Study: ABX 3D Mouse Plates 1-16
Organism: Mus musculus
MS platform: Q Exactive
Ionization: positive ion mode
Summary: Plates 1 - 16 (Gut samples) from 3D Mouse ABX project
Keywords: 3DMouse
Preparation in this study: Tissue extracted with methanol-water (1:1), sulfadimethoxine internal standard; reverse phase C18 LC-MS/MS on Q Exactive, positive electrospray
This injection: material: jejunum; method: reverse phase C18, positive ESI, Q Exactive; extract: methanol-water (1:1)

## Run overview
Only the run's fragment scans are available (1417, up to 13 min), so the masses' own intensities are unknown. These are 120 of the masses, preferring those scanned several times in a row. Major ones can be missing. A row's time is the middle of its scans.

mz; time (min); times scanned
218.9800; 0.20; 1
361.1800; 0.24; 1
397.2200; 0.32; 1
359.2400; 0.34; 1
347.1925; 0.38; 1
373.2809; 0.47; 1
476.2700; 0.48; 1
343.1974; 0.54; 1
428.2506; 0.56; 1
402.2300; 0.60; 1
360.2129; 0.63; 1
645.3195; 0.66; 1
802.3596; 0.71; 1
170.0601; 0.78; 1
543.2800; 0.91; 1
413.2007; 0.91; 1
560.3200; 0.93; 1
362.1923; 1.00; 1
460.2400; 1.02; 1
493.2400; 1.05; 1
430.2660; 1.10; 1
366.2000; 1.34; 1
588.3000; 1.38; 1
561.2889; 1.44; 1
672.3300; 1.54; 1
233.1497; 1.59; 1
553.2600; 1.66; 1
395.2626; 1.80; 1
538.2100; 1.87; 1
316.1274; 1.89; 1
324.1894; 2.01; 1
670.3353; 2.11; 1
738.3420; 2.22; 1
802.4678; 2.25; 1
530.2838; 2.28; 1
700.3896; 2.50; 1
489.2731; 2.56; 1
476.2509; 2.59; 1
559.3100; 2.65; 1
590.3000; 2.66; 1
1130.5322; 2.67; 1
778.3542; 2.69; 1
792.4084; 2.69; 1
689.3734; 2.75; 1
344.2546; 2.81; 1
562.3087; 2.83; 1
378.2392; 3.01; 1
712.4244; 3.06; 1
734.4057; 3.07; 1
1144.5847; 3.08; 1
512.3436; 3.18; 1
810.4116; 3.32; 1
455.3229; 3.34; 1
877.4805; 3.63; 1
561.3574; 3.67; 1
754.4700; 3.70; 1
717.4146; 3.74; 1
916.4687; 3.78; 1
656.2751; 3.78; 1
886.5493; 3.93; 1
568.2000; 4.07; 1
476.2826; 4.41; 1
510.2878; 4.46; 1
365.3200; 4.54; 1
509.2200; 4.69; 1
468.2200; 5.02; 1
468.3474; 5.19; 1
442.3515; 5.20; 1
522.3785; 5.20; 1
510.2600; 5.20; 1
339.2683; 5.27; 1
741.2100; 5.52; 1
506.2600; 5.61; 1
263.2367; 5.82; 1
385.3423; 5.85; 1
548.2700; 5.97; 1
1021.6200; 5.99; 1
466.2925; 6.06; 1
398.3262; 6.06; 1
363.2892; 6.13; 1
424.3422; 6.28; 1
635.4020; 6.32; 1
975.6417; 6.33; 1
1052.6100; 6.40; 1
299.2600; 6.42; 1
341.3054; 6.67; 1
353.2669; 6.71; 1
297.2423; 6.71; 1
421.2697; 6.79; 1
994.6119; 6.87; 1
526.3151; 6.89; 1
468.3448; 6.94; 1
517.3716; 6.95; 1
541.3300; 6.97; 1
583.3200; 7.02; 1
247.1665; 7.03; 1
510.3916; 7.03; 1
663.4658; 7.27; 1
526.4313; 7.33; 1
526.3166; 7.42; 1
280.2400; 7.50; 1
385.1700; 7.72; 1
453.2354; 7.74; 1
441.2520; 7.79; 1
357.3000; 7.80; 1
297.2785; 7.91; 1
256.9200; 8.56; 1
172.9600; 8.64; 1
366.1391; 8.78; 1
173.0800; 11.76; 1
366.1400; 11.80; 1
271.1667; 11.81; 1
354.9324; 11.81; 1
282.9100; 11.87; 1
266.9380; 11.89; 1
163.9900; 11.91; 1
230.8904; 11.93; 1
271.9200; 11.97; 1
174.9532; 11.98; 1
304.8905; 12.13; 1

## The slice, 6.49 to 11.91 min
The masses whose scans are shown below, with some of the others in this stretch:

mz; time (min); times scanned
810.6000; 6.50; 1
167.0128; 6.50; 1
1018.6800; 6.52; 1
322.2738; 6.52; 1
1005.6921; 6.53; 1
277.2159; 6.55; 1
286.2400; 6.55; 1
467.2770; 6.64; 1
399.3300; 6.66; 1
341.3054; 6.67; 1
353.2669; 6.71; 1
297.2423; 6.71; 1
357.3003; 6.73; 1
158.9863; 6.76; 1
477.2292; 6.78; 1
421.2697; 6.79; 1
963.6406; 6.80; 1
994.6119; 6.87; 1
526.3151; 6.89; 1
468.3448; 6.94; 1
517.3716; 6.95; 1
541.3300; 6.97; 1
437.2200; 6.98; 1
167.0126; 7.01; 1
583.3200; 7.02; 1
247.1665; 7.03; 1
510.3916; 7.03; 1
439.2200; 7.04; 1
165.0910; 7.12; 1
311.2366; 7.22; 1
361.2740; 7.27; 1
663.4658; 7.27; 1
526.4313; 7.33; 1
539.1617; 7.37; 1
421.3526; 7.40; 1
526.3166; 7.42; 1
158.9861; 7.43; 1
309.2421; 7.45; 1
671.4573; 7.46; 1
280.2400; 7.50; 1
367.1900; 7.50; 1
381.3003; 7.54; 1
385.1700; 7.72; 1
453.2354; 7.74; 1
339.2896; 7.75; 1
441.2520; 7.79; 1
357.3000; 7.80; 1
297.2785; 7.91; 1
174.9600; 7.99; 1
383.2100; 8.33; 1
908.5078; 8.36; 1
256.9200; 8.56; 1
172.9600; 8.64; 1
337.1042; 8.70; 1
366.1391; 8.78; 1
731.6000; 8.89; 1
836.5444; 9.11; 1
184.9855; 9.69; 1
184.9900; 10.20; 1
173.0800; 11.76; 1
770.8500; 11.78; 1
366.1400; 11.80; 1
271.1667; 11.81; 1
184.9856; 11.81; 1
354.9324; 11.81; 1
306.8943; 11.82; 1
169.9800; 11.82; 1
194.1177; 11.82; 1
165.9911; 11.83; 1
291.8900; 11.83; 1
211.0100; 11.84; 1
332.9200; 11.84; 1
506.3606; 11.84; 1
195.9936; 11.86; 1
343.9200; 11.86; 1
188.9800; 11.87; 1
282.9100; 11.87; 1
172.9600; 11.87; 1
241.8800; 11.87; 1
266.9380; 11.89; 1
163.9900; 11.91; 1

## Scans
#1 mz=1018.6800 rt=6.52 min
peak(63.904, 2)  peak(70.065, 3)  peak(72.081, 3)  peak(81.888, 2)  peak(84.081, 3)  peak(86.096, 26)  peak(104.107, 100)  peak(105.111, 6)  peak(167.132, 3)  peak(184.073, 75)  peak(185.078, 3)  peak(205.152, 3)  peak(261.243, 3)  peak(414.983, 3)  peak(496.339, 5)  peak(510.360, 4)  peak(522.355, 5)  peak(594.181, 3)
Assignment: Small ions: 104.107 C5H14NO+, 86.096 C5H12N+.

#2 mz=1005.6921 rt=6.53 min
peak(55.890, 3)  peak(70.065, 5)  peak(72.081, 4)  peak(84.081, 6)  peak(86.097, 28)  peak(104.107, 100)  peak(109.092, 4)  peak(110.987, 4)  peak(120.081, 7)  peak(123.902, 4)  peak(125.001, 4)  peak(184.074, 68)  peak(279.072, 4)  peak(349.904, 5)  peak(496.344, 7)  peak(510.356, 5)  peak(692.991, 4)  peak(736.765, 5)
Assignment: Small ions: 120.081 C8H10N+, 104.107 C5H14NO+, 86.097 C5H12N+, 84.081 C5H10N+, 70.065 C4H8N+.

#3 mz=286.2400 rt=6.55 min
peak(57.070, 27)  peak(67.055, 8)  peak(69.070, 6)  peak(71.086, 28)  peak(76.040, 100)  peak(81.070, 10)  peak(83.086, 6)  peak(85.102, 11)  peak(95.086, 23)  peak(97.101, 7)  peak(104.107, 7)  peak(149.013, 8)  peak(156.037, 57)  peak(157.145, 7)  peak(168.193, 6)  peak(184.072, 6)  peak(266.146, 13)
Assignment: Small ions: 104.107 C5H14NO+, 85.102 C6H13+, 83.086 C6H11+, 81.070 C6H9+, 76.040 C2H6NO2+, 71.086 C5H11+, 69.070 C5H9+, 67.055 C5H7+, 57.070 C4H9+.

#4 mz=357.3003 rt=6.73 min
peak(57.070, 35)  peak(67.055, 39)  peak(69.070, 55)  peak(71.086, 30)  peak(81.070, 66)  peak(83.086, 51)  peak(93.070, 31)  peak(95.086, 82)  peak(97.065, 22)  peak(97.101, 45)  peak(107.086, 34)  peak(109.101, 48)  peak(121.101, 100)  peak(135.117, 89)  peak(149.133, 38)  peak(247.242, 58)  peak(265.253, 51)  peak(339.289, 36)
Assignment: Tentatively the lipid MG 18:1 (C21H40O4, [M+H]+). Confidence 0.51.
Annotated peaks: 57.070: C4H9+; 67.055: C5H7+; 69.070: C5H9+; 71.086: C5H11+; 81.070: C6H9+; 83.086: C6H11+; 93.070: C7H9+; 95.086: C7H11+; 97.065: C6H9O+; 97.101: C7H13+; 107.086: C8H11+; 109.101: C8H13+; 121.101: C9H13+; 135.117: C10H15+; 149.133: C11H17+; 247.242: C18H31+; 265.253: C18H33O+ (C3H8O3 lost); 339.289: C21H39O3+ (H2O lost)

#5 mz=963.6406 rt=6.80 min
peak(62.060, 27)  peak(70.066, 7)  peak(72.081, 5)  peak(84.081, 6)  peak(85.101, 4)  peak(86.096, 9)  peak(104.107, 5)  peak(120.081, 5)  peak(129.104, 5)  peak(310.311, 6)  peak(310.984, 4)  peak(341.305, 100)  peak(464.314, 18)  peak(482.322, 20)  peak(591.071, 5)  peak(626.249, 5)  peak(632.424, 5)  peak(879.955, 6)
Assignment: Best ion formula, uncertain: C46H97N2O14P2+. Confidence 0.89. Class: Glycerophospholipids.
Annotated peaks: 62.060: C2H8NO+; 70.066: C4H8N+; 72.081: C4H10N+; 84.081: C5H10N+; 85.101: C6H13+; 86.096: C5H12N+; 104.107: C5H14NO+; 120.081: C8H10N+; 310.311: C20H40NO+; 341.305: C21H41O3+; 464.314: C23H47NO6P+

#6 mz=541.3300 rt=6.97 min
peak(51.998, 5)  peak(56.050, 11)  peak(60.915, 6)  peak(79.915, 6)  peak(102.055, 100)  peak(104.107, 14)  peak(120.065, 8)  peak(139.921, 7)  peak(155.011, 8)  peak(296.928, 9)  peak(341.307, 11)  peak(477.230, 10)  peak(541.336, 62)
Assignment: Small ions: 120.065 C4H10NO3+, 104.107 C5H14NO+, 102.055 C4H8NO2+, 56.050 C3H6N+.

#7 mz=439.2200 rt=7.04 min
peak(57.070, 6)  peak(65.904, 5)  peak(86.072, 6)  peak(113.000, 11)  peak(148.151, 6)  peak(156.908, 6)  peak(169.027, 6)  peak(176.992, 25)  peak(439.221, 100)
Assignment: Best ion formula, uncertain: C21H37NaO6P+. This scan alone may not settle the call. Confidence 0.69.
Annotated peaks: 57.070: C4H9+; 176.992: C3H7NaO5P+; 439.221: C21H37NaO6P+ (precursor)
Structure candidates for C21H37O6P [M+Na]+, most likely first: CPA(18:2(9Z,12Z)/0:0), CCCCCC=CCC=CCCCCCCCC(=O)OCC1COP(=O)(O)O1 0.24; CCCCCC=CCC=CCCCCCCCC(=O)OP(=O)(O)OCC1CO1 0.03; other 0.73

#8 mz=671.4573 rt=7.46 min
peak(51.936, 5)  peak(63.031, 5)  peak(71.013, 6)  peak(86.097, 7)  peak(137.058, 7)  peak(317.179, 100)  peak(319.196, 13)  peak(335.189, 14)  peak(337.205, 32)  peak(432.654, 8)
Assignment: Small ions: 86.097 C5H12N+, 71.013 C3H3O2+.

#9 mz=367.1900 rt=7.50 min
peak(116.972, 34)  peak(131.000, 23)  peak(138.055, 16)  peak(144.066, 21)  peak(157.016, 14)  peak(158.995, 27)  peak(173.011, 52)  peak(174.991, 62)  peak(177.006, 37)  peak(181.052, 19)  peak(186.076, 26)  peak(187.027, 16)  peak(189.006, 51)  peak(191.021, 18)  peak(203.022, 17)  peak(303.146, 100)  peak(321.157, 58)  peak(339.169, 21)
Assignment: Small ions: 144.066 C6H10NO3+, 138.055 C7H8NO2+.

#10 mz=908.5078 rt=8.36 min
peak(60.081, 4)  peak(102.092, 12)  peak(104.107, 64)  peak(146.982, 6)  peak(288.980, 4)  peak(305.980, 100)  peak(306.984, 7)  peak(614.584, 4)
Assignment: Small ions: 104.107 C5H14NO+, 102.092 C5H12NO+.

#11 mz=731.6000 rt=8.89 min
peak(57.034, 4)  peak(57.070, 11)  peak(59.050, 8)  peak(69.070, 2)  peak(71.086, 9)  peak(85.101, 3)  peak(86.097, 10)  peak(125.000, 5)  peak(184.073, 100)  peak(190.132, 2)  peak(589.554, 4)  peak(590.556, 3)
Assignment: Small ions: 86.097 C5H12N+, 71.086 C5H11+, 59.050 C3H7O+, 57.070 C4H9+.

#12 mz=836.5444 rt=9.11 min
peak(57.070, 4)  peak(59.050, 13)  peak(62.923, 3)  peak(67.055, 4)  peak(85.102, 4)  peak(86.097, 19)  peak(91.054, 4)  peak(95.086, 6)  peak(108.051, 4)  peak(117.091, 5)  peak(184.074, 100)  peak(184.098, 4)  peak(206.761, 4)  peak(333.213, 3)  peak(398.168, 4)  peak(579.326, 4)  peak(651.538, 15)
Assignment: Ion C46H79NO10P+, likely [M+H]+ of C46H78NO10P; structure open. Confidence 0.72. Class: Glycerophospholipids.
Annotated peaks: 57.070: C4H9+; 59.050: C3H7O+; 67.055: C5H7+; 86.097: C5H12N+; 95.086: C7H11+; 117.091: C6H13O2+; 184.074: C5H15NO4P+; 651.538: C43H71O4+ (C3H8NO6P lost)

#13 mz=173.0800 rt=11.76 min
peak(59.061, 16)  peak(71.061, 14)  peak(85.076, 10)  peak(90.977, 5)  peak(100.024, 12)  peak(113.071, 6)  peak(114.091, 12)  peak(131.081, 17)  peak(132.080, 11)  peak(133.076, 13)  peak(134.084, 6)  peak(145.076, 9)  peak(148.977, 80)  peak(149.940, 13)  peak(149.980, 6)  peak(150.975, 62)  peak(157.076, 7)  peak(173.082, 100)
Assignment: Small ions: 131.081 C5H11N2O2+, 113.071 C5H9N2O+, 71.061 C3H7N2+.

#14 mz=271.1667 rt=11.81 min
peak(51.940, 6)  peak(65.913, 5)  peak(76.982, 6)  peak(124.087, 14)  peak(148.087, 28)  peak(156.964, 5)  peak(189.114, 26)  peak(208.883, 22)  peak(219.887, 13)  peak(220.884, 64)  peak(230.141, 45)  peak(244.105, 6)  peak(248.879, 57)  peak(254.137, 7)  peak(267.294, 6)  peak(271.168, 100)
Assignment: The ion is C14H19N6+. This ion alone may not settle the call.

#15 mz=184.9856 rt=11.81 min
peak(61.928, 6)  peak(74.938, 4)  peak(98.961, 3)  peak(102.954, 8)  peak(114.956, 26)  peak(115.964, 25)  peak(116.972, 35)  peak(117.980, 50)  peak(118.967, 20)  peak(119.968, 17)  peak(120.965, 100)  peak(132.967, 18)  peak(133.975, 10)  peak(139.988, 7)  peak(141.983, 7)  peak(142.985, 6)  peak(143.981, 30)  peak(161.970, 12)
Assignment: Likely inorganic or metal-containing ion. This scan alone may not settle the call. Confidence 0.78.

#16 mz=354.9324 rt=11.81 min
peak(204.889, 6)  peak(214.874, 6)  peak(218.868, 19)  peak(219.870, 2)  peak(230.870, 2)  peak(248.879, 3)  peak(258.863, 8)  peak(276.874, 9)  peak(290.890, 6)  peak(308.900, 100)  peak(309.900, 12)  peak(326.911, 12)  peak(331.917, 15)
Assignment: Likely inorganic or metal-containing ion. Confidence 0.80.

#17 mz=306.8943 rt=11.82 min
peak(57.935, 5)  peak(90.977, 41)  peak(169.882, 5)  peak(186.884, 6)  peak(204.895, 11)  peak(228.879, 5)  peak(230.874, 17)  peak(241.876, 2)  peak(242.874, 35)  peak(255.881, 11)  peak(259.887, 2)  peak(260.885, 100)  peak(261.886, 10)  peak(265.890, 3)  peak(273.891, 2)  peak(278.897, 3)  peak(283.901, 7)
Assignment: Likely inorganic or metal-containing ion. Confidence 0.80.

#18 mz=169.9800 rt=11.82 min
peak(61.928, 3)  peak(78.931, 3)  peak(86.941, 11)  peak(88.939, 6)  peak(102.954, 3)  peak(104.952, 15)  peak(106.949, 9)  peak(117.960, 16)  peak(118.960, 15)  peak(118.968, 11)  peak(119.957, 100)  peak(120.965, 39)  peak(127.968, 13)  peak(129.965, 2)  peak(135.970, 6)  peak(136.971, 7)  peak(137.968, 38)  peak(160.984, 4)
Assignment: Likely inorganic or metal-containing ion. Confidence 0.80.

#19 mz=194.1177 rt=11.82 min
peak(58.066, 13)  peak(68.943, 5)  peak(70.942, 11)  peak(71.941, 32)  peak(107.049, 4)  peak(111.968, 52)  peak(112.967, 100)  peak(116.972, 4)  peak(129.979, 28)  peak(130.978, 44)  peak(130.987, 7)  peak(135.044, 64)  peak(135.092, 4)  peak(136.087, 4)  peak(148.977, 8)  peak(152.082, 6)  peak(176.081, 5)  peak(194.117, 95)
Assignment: Ion C11H16NO2+, likely [M]+ of C11H16NO2; structure open. Much of the strong signal is not assigned to this ion.

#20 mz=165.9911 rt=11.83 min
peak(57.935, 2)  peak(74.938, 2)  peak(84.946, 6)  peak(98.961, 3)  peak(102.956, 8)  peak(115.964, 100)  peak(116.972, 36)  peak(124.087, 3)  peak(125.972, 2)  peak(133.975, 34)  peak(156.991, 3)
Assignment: Likely inorganic or metal-containing ion. Confidence 0.80.

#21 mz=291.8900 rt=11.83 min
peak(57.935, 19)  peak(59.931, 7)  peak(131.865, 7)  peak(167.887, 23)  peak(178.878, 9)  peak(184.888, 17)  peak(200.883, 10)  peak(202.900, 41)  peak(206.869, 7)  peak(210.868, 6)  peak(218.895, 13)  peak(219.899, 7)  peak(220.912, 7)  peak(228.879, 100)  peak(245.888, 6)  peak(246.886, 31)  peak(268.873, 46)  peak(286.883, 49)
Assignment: Likely inorganic or metal-containing ion. Confidence 0.80.

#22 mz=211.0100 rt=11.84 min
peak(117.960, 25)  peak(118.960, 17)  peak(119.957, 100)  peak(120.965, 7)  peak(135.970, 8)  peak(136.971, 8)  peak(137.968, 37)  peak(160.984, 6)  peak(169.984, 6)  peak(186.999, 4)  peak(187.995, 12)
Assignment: Likely inorganic or metal-containing ion. Confidence 0.80.

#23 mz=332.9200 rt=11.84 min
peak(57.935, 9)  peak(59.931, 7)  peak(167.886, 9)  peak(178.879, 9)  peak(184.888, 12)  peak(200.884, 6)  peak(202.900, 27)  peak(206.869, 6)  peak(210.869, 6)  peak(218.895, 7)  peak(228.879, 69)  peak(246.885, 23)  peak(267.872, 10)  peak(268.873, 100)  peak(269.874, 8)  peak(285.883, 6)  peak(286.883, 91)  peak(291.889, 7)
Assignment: Likely inorganic or metal-containing ion. Confidence 0.80.

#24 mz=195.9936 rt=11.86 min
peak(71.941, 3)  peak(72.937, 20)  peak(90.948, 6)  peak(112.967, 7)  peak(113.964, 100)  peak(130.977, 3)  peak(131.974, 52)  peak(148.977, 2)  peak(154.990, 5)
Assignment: Likely inorganic or metal-containing ion. Confidence 0.80.

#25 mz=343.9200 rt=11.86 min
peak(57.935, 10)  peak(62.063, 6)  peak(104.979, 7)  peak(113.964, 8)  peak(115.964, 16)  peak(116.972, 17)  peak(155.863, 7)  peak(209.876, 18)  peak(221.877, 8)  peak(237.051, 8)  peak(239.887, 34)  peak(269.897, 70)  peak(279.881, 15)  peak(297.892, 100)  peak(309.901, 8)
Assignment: Likely inorganic or metal-containing ion. Confidence 0.80.

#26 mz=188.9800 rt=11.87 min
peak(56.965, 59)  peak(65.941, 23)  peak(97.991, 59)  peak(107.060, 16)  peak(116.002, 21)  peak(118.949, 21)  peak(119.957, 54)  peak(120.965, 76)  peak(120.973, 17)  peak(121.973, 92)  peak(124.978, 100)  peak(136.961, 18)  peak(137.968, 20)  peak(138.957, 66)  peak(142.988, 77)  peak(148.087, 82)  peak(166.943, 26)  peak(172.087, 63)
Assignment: Likely inorganic or metal-containing ion. Confidence 0.80.

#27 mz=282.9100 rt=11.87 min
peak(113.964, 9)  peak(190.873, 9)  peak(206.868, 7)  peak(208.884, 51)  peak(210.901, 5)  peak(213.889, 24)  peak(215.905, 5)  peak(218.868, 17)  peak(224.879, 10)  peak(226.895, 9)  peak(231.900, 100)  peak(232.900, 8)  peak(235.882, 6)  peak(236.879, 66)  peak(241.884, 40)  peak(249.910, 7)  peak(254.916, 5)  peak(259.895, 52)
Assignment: Likely inorganic or metal-containing ion. Confidence 0.80.

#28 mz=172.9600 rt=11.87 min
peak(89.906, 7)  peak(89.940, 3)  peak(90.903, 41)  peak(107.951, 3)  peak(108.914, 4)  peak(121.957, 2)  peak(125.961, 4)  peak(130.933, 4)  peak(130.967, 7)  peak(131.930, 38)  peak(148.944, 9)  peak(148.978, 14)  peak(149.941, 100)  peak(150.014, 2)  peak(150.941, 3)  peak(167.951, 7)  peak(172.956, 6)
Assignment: Likely inorganic or metal-containing ion. Confidence 0.80.

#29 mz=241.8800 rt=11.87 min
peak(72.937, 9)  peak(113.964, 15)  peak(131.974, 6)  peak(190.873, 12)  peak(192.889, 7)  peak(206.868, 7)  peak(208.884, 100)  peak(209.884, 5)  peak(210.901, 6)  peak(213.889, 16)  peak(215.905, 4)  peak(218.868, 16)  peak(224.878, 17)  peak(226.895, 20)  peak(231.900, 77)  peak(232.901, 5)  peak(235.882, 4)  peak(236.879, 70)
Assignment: Likely inorganic or metal-containing ion. Confidence 0.80.

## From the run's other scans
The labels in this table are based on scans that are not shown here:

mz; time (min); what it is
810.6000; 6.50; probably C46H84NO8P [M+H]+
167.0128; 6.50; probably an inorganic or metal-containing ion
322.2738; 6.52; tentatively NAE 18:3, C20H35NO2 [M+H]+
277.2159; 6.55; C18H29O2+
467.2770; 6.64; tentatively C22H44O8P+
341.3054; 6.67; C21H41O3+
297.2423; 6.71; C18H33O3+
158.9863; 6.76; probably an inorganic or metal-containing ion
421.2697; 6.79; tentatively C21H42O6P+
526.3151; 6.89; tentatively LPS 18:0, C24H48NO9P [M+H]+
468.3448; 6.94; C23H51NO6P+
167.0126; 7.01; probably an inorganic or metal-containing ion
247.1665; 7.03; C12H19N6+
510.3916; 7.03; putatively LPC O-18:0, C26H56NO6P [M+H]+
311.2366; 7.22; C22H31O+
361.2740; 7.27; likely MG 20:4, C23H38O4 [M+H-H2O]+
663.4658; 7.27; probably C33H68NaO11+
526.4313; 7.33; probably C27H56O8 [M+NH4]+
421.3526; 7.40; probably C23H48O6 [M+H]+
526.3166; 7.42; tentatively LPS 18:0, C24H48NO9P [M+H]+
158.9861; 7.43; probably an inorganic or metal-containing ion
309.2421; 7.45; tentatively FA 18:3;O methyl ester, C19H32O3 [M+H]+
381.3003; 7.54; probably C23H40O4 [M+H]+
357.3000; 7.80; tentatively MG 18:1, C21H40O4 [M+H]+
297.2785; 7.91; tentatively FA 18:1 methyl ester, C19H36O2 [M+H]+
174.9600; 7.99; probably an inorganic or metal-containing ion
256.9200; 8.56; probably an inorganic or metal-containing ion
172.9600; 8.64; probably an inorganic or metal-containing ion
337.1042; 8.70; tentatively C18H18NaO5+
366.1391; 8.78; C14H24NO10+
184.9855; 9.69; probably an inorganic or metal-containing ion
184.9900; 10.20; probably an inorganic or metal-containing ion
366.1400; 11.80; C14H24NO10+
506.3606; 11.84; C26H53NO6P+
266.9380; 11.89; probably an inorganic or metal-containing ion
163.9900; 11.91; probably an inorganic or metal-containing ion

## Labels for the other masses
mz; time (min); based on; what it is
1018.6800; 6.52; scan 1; no label
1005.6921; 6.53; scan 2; no label
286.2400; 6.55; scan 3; no label
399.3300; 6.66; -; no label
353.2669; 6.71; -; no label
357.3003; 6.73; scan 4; tentatively MG 18:1, C21H40O4 [M+H]+
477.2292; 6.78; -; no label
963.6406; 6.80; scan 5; tentatively C46H97N2O14P2+
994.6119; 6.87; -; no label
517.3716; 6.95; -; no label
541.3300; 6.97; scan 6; no label
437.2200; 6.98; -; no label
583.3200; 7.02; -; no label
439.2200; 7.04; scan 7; tentatively C21H37NaO6P+
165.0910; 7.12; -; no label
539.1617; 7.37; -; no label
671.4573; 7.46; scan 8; no label
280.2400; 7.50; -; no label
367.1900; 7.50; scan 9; no label
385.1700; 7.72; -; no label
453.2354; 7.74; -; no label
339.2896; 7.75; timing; probably [M+H-H2O]+ of the molecule that gives 357.3000 (tentatively MG 18:1)
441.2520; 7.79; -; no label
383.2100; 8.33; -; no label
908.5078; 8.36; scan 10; no label
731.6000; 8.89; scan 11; no label
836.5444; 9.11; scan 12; probably C46H78NO10P [M+H]+
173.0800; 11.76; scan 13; no label
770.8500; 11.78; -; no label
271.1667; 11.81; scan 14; probably C14H19N6+
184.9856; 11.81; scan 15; probably an inorganic or metal-containing ion
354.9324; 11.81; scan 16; probably an inorganic or metal-containing ion
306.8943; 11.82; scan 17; probably an inorganic or metal-containing ion
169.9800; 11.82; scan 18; probably an inorganic or metal-containing ion
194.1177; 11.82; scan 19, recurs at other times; probably C11H16NO2 [M]+ (the spectrum may be mixed) (perhaps background, or a peak's tail)
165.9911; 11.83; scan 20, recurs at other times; probably an inorganic or metal-containing ion (perhaps background, or a peak's tail)
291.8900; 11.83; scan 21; probably an inorganic or metal-containing ion
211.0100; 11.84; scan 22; probably an inorganic or metal-containing ion
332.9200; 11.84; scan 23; probably an inorganic or metal-containing ion
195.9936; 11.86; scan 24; probably an inorganic or metal-containing ion
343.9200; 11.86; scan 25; probably an inorganic or metal-containing ion
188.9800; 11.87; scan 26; probably an inorganic or metal-containing ion
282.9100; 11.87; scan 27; probably an inorganic or metal-containing ion
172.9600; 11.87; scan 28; probably an inorganic or metal-containing ion
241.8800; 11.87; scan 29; probably an inorganic or metal-containing ion

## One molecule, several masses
- At 7.80 min, 2 masses probably come from one molecule, tentatively MG 18:1 (C21H40O4): 357.3000 [M+H]+ and 339.2896 [M+H-H2O]+.